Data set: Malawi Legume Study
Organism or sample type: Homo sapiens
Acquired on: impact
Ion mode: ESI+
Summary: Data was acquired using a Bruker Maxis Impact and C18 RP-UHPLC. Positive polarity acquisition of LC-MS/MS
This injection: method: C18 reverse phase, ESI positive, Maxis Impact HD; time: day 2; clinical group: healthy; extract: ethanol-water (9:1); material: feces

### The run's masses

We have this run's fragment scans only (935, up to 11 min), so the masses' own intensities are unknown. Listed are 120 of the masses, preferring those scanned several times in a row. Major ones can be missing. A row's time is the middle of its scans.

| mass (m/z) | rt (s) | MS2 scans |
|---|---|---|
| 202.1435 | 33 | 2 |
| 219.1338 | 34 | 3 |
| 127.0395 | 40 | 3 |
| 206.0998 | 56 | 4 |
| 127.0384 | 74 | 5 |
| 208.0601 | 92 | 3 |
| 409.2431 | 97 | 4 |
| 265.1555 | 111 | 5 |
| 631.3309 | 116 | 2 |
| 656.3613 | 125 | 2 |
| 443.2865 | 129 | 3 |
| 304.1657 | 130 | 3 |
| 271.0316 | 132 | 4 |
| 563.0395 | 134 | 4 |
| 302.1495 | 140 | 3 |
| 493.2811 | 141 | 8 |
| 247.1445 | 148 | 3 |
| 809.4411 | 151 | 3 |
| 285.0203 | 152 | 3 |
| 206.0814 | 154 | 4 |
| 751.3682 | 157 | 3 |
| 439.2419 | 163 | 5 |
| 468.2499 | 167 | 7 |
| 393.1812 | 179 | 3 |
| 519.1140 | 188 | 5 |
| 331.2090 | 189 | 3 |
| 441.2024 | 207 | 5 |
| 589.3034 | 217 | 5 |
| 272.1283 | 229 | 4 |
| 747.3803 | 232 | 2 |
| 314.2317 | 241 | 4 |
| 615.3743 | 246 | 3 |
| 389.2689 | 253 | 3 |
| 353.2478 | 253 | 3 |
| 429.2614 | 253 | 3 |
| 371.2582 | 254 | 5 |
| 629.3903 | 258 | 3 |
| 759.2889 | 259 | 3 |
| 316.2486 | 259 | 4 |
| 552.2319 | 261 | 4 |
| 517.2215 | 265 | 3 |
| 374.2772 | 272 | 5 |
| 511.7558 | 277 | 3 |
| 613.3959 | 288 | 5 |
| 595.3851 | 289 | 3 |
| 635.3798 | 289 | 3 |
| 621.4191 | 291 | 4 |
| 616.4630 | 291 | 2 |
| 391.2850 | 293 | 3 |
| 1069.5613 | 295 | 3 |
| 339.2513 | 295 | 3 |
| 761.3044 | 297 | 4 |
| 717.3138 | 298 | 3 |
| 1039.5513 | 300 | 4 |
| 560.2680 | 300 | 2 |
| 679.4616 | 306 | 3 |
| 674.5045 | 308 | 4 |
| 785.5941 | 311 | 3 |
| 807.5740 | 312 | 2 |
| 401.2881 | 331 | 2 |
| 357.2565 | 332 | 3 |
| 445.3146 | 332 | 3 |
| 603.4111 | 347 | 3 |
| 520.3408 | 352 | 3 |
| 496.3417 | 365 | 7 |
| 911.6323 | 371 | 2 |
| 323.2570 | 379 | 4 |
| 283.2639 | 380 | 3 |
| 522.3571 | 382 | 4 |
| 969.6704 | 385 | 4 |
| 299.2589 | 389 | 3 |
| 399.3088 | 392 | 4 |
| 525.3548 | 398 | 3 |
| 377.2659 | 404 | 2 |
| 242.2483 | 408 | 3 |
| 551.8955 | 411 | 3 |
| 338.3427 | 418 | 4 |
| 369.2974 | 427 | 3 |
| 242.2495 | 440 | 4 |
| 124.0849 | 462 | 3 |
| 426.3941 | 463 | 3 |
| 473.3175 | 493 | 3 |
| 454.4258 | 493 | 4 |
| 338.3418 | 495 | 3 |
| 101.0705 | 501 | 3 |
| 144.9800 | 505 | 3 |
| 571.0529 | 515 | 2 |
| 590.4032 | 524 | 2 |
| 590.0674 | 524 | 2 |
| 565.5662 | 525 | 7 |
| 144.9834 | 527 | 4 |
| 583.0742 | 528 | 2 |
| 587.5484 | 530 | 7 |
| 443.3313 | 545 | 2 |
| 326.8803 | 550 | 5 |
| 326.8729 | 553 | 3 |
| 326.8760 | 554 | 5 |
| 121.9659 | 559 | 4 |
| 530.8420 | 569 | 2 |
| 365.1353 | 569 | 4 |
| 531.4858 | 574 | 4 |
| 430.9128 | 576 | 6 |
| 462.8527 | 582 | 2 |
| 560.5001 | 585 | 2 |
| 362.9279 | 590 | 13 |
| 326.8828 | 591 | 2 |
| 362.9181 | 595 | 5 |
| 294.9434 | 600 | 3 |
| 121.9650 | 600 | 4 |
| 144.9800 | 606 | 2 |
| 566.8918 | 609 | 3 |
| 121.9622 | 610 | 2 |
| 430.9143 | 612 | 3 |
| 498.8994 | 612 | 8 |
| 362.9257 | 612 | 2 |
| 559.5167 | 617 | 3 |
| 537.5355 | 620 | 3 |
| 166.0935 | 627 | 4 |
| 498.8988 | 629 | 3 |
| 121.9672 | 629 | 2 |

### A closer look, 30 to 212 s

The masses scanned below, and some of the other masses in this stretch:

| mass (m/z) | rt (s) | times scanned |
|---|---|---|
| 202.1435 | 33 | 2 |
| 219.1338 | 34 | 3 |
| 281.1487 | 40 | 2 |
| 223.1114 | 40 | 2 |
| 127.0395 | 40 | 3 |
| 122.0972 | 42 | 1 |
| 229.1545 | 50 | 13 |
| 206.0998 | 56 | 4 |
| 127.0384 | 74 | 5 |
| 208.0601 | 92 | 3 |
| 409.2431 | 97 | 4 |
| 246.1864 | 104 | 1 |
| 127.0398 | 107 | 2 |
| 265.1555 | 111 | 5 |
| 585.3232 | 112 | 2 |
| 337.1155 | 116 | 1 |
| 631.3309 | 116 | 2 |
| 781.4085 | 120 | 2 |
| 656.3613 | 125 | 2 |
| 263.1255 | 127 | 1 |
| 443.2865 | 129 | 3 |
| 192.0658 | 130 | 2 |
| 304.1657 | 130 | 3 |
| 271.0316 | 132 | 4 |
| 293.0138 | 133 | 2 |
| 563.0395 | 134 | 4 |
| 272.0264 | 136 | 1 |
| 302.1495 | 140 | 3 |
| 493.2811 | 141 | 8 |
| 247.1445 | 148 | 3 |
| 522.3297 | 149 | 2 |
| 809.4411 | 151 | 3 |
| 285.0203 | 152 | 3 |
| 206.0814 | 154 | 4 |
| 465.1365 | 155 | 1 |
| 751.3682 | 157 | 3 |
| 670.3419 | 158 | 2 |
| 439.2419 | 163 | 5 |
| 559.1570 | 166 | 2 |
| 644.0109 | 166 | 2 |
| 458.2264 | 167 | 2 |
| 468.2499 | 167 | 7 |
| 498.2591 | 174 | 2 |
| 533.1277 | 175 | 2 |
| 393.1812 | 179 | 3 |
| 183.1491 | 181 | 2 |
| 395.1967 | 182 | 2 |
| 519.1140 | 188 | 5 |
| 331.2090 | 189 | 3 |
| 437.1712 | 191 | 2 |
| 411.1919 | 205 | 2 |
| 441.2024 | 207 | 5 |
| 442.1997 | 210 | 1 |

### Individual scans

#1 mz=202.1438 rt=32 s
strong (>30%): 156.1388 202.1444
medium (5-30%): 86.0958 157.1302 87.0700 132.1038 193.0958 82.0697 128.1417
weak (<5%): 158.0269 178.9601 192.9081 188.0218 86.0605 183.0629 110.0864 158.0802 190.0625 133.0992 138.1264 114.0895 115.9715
C10H20NO3+; most likely C10H19NO3 as [M+H]+. No structure assigned. (p = 0.93). Likely class: Carboxylic acids and derivatives.
Peaks: 86.0605 C4H8NO+ | 86.0958 C5H12N+ | 156.1388 C9H18NO+ (loss of CH2O2) | 158.0802 C7H12NO3+ (loss of C3H8) | 202.1444 C10H20NO3+ precursor

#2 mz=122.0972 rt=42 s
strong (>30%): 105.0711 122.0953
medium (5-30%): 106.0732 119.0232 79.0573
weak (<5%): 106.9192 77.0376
The ion is C8H12N+. (p = 1.00). Likely class: Benzene and substituted derivatives.
Peaks: 105.0711 C8H9+ (loss of NH3) | 122.0953 C8H12N+ precursor

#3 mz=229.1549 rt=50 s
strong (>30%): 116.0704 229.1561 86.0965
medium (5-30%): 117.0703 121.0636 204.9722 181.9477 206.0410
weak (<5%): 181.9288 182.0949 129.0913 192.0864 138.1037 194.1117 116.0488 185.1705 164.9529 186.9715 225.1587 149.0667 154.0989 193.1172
C11H21N2O3+; most likely C11H20N2O3 as [M+H]+. No structure assigned. (p = 0.95). Likely class: Carboxylic acids and derivatives.
Peaks: 86.0965 C5H12N+ | 116.0488 C8H6N+ | 116.0704 C5H10NO2+ | 117.0703 C9H9+ | 121.0636 C8H9O+ | 129.0913 C7H13O2+ | 229.1561 C11H21N2O3+ precursor
Candidates for C11H20N2O3 [M+H]+, with the chance of each: H-Ile-Pro-OH, CCC(C)C(N)C(=O)N1CCCC1C(=O)O: 0.19 | Leucylproline, CC(C)CC(N)C(=O)N1CCCC1C(=O)O: 0.14 | none of these: 0.67

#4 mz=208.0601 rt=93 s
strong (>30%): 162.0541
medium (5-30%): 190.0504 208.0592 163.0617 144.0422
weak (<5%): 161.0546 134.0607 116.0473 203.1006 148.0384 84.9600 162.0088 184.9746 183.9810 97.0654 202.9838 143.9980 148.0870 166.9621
C10H10NO4+; most likely C10H9NO4 as [M+H]+. No structure assigned. (p = 0.96).
Peaks: 134.0607 C8H8NO+ (loss of C2H2O3) | 162.0541 C9H8NO2+ (loss of CH2O2) | 190.0504 C10H8NO3+ (loss of H2O) | 208.0592 C10H10NO4+ precursor
Candidates for C10H9NO4 [M+H]+, with the chance of each: 2-(6-hydroxy-2-oxo-1,3-dihydroindol-3-yl)acetic acid, O=C(O)CC1C(=O)Nc2cc(O)ccc21: 0.08 | 2-(7-hydroxy-2-oxo-1,3-dihydroindol-3-yl)acetic acid, O=C(O)CC1C(=O)Nc2c(O)cccc21: 0.07 | 2-(5-hydroxy-2-oxo-1,3-dihydroindol-3-yl)acetic acid, O=C(O)CC1C(=O)Nc2ccc(O)cc21 (in silico): 0.05 | none of these: 0.80

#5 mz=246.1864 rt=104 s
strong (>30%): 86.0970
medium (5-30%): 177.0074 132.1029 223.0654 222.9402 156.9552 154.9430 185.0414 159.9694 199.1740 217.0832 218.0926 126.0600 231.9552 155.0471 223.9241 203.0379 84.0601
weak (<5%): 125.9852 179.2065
Low-mass fragments fit 86.0970 C5H12N+. Often a marker: 86.0970 (leucine or isoleucine immonium); isomers are possible. Formula: undetermined. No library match.

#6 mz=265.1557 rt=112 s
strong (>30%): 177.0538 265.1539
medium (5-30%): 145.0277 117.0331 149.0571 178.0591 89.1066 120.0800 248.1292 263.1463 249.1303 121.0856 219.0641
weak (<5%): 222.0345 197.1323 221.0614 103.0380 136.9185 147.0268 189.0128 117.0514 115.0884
[M+H]+ of C14H20N2O3: Feruloylputrescine, COc1cc(C=CC(=O)NCCCCN)ccc1O. (p = 0.91). Likely class: Cinnamic acids and derivatives.
Peaks: 89.1066 C4H13N2+ (*NCCCCN) | 117.0331 C8H5O+ | 120.0800 C8H10N+ | 121.0856 C5H13O3+ | 145.0277 C9H5O2+ | 177.0538 C10H9O3+ feruloyl acylium | 248.1292 C14H18NO3+ (loss of NH3) | 265.1539 C14H21N2O3+ precursor
Candidates for C14H20N2O3 [M+H]+, with the chance of each: Feruloylputrescine, COc1cc(C=CC(=O)NCCCCN)ccc1O: 0.91 | none of these: 0.09

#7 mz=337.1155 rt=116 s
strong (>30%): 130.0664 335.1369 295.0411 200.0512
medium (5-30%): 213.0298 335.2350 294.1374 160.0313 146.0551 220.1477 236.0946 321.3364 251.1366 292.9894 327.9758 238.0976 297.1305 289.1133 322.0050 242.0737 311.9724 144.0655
Mass differences fit CH4S to 289.1133. Low-mass fragments fit 144.0655 C6H10NO3+, 130.0664 C9H8N+. Often a marker: 130.0664 (indole methylene); isomers are possible. Formula: undetermined. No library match.

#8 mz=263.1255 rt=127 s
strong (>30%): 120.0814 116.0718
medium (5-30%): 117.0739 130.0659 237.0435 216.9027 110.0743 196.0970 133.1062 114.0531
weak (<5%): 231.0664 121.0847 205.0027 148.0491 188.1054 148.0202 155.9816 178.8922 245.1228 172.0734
Low-mass fragments fit 130.0659 C9H8N+, 120.0814 C8H10N+, 116.0718 C5H10NO2+. Often a marker: 120.0814 (phenylalanine immonium); isomers are possible. Formula: undetermined. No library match.

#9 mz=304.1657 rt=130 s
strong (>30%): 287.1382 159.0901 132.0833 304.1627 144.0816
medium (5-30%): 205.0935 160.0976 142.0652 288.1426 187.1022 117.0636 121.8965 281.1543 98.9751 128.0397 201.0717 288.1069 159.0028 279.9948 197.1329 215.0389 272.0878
C16H22N3O3+; most likely C16H21N3O3 as [M+H]+. No structure assigned. (p = 0.94). Likely class: Carboxylic acids and derivatives.
Peaks: 142.0652 C10H8N+ | 144.0816 C10H10N+ | 160.0976 C7H14NO3+ | 197.1329 C15H17+ | 287.1382 C16H19N2O3+ (loss of NH3) | 304.1627 C16H22N3O3+ precursor
Candidates for C16H21N3O3 [M+H]+, with the chance of each: tryptophylvaline, CC(C)C(NC(=O)C(N)Cc1c[nH]c2ccccc12)C(=O)O: 0.14 | 2-(2-aminopentanoylamino)-3-(1H-indol-3-yl)propanoic acid, CCCC(N)C(=O)NC(Cc1c[nH]c2ccccc12)C(=O)O: 0.06 | CCCC(NC(=O)C(N)Cc1c[nH]c2ccccc12)C(=O)O (in silico): 0.03 | none of these: 0.77

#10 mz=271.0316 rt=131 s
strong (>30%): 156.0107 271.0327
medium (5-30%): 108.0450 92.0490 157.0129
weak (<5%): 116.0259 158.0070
[M+H]+, C9H10N4O2S2, Cc1nnc(NS(=O)(=O)c2ccc(N)cc2)s1, sulfamethizole [level 2] Isomers are not excluded.
Peaks: 92.0490 C6H6N+ (*c1ccc(N)cc1) | 108.0450 C6H6NO+ | 156.0107 C6H6NO2S+ (*S(=O)(=O)c1ccc(N)cc1) | 271.0327 C9H11N4O2S2+ precursor

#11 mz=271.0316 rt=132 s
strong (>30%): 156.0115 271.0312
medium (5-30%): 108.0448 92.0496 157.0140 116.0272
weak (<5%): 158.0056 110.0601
[M+H]+, C9H10N4O2S2, S(=O)(=O)(Nc1nnc(C)s1)c1ccc(N)cc1, sulfamethizole [level 2]. Class: Benzenoids / Benzene and substituted derivatives.
Peaks: 92.0496 C6H6N+ (*c1ccc(N)cc1) | 108.0448 C6H6NO+ | 116.0272 C3H6N3S+ | 156.0115 C6H6NO2S+ (*S(=O)(=O)c1ccc(N)cc1) | 271.0312 C9H11N4O2S2+ precursor

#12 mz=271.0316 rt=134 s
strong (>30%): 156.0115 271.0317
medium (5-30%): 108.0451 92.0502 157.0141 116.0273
[M+H]+ of sulfamethizole (C9H10N4O2S2); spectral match. Cc1nnc(NS(=O)(=O)c2ccc(N)cc2)s1.
Peaks: 92.0502 C6H6N+ (*c1ccc(N)cc1) | 108.0451 C6H6NO+ | 116.0273 C3H6N3S+ | 156.0115 C6H6NO2S+ (*S(=O)(=O)c1ccc(N)cc1) | 271.0317 C9H11N4O2S2+ precursor

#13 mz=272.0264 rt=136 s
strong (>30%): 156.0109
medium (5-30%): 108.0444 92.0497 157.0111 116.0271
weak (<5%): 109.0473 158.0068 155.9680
C8H10N5O2S2+; most likely C8H9N5O2S2 as [M+H]+. No structure assigned. (p = 0.73). Likely class: Benzene and substituted derivatives.
Peaks: 92.0497 C6H6N+ | 108.0444 C6H6NO+ | 116.0271 C3H6N3S+ | 156.0109 C6H6NO2S+
Candidates for C8H9N5O2S2 [M+H]+, with the chance of each: 4-amino-N-(5-amino-1,3,4-thiadiazol-2-yl)benzenesulfonamide, Nc1ccc(S(=O)(=O)Nc2nnc(N)s2)cc1: 0.24 | Nc1ccc(S(=O)(=O)Nc2nc(=S)[nH][nH]2)cc1 (in silico): 0.07 | none of these: 0.69

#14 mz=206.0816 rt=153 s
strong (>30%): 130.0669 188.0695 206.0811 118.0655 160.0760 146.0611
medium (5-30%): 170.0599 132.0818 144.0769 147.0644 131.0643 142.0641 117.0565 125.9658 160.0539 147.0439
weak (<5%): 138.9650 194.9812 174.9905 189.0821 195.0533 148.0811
Level 2: Indolelactic acid | C11H11NO3 | [M+H]+ | c1cccc2c(CC(O)C(=O)O)c[nH]c12.
Peaks: 118.0655 C8H8N+ (*c1c[nH]c2ccccc12) | 132.0818 C9H10N+ (*Cc1c[nH]c2ccccc12) | 142.0641 C10H8N+ (loss of CH2O2 + H2O) | 146.0611 C9H8NO+ (loss of C2H4O2) | 160.0760 C10H10NO+ (loss of CH2O2) | 170.0599 C11H8NO+ (loss of 2 H2O) | 188.0695 C11H10NO2+ (loss of H2O) | 206.0811 C11H12NO3+ precursor

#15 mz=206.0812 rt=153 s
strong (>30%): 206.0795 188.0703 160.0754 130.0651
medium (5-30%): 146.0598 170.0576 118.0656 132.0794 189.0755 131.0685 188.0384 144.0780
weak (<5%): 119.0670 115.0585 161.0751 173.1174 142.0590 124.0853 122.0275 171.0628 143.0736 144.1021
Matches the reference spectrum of Indolelactic acid. Formula C11H11NO3, ion [M+H]+, structure c1[nH]c2ccccc2c1CC(O)C(=O)O. Class: Organoheterocyclic compounds > Indoles and derivatives.
Peaks: 118.0656 C8H8N+ (*c1c[nH]c2ccccc12) | 130.0651 C9H8N+ indolylmethyl (quinolinium) | 146.0598 C9H8NO+ (loss of C2H4O2) | 160.0754 C10H10NO+ (loss of CH2O2) | 188.0703 C11H10NO2+ (loss of H2O) | 206.0795 C11H12NO3+ precursor

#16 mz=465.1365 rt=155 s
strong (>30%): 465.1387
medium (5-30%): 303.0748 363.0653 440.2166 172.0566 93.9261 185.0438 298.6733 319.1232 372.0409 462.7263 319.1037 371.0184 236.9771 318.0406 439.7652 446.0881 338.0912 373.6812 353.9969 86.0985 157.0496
Best ion formula, uncertain: C20H26NaO11+. A better scan would help confirm this.

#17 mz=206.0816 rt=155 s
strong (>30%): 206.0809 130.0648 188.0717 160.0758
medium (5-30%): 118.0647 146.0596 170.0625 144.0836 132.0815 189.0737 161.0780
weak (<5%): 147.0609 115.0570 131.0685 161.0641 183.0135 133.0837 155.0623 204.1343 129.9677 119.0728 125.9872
C11H11NO3, seen as [M+H]+. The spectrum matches Indolelactic acid, C(O)(Cc1c[nH]c2ccccc12)C(=O)O (MSI level 2).
Peaks: 118.0647 C8H8N+ (*c1c[nH]c2ccccc12) | 130.0648 C9H8N+ indolylmethyl (quinolinium) | 132.0815 C9H10N+ (*Cc1c[nH]c2ccccc12) | 146.0596 C9H8NO+ (loss of C2H4O2) | 160.0758 C10H10NO+ (loss of CH2O2) | 188.0717 C11H10NO2+ (loss of H2O) | 206.0809 C11H12NO3+ precursor

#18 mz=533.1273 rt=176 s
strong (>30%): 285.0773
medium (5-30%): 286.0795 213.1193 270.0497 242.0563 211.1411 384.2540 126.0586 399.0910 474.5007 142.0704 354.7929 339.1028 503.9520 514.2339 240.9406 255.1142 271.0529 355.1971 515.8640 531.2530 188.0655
C25H25O13+; most likely C25H24O13 as [M+H]+. No structure assigned. (p = 0.75).
Peaks: 285.0773 C16H13O5+ | 339.1028 C23H15O3+ | 399.0910 C17H19O11+

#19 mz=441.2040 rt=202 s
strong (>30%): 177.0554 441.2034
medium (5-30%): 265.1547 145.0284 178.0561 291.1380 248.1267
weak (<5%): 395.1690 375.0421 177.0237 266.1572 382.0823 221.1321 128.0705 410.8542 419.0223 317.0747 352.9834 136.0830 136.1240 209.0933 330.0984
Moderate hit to Diferuloyl putrescine, c1(C=CC(=O)NCCCCNC(=O)C=Cc2ccc(O)c(OC)c2)ccc(O)c(OC)c1; C24H28N2O6 as [M+H]+. The formula is firmer than the structure.
Peaks: 145.0284 C9H5O2+ | 177.0554 C10H9O3+ | 248.1267 C14H18NO3+ | 265.1547 C14H21N2O3+ | 291.1380 C20H19O2+ | 441.2034 C24H29N2O6+ precursor

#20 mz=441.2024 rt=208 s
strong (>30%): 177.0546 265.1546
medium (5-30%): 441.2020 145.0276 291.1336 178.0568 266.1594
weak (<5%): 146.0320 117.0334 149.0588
C24H28N2O6, seen as [M+H]+. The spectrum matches Diferuloyl putrescine, COc1cc(C=CC(=O)NCCCCNC(=O)C=Cc2ccc(O)c(OC)c2)ccc1O (MSI level 2). Isomers are not excluded. Compound class: Benzenoids > Phenols.
Peaks: 117.0334 C8H5O+ | 145.0276 C9H5O2+ | 149.0588 C9H9O2+ (*C=Cc1ccc(O)c(OC)c1) | 177.0546 C10H9O3+ feruloyl acylium | 265.1546 C14H21N2O3+ (*NCCCCNC(=O)C=Cc1ccc(O)c(OC)c1) | 291.1336 C15H19N2O4+ (*C(=O)NCCCCNC(=O)C=Cc1ccc(O)c(OC)c1) | 441.2020 C24H29N2O6+ precursor

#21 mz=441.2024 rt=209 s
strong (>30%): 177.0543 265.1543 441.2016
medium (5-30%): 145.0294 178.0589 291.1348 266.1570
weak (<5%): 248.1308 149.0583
Level 2: Diferuloyl putrescine | C24H28N2O6 | [M+H]+ | COc1cc(C=CC(=O)NCCCCNC(=O)C=Cc2ccc(O)c(OC)c2)ccc1O.
Peaks: 145.0294 C9H5O2+ | 177.0543 C10H9O3+ feruloyl acylium | 265.1543 C14H21N2O3+ (*NCCCCNC(=O)C=Cc1ccc(O)c(OC)c1) | 291.1348 C15H19N2O4+ (*C(=O)NCCCCNC(=O)C=Cc1ccc(O)c(OC)c1) | 441.2016 C24H29N2O6+ precursor

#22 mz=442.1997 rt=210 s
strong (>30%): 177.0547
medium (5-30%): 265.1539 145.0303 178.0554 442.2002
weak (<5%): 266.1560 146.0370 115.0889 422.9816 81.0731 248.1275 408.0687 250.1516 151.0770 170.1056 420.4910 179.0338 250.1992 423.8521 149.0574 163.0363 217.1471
C23H28N3O6+; most likely C23H27N3O6 as [M+H]+. No structure assigned. (p = 0.81).
Peaks: 177.0547 C10H9O3+ | 265.1539 C14H21N2O3+ | 442.2002 C23H28N3O6+ precursor

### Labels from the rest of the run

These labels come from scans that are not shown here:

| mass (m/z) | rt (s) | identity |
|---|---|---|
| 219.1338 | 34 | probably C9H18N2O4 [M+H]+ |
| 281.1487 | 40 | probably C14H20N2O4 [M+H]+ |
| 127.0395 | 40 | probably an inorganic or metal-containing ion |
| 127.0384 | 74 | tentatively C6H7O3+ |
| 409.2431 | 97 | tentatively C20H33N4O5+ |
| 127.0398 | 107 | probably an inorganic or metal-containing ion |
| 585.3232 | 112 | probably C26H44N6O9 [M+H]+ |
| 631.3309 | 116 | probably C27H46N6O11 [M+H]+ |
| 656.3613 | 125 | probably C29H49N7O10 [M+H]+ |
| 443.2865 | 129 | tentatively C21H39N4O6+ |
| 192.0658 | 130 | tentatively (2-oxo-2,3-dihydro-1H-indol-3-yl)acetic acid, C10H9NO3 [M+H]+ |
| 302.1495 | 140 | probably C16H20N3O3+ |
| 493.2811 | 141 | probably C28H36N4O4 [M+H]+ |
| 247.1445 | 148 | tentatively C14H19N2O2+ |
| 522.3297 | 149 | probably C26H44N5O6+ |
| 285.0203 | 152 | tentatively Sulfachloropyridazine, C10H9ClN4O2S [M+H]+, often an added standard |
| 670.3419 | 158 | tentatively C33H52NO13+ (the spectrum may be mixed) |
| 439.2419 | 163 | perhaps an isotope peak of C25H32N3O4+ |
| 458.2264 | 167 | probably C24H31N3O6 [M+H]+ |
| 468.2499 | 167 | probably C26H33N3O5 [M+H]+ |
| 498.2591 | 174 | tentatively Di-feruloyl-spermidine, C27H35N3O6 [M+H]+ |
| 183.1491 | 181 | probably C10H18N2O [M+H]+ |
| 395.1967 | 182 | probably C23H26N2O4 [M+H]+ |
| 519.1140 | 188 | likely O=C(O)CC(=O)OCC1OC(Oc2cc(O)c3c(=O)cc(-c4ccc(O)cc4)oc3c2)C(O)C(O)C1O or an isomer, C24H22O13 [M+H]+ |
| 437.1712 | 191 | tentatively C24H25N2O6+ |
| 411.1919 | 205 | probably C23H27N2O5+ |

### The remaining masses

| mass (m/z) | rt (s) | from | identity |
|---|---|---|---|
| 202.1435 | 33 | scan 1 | probably C10H19NO3 [M+H]+ |
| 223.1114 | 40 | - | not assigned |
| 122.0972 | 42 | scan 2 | C8H12N+ |
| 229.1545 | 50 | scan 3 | probably C11H20N2O3 [M+H]+ |
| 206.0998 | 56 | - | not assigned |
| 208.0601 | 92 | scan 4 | probably C10H9NO4 [M+H]+ |
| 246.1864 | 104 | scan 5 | not assigned |
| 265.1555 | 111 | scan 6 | Feruloylputrescine, C14H20N2O3 [M+H]+ |
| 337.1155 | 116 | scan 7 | not assigned |
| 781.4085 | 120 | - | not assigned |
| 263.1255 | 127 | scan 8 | not assigned |
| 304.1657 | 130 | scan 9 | probably C16H21N3O3 [M+H]+ |
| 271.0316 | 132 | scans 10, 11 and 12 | putatively sulfamethizole, C9H10N4O2S2 [M+H]+, often an added standard |
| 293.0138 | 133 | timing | probably [M+Na]+ of the molecule that gives 271.0316 (putatively sulfamethizole), often an added standard |
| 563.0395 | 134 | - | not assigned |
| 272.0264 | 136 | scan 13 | probably C8H9N5O2S2 [M+H]+ |
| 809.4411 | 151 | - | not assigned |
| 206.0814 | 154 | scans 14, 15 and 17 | putatively Indolelactic acid, C11H11NO3 [M+H]+ |
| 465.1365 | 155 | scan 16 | tentatively C20H26NaO11+ |
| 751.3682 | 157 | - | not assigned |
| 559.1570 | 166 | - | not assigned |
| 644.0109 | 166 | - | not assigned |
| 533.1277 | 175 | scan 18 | probably C25H24O13 [M+H]+ |
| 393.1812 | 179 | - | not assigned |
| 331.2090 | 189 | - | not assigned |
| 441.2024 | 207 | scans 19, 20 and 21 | putatively Diferuloyl putrescine, C24H28N2O6 [M+H]+ |
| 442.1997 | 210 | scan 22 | probably C23H27N3O6 [M+H]+ |

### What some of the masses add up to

- At 132 s, 2 masses probably come from one molecule, putatively sulfamethizole (C9H10N4O2S2), often an added standard: 271.0316 [M+H]+ and 293.0138 [M+Na]+.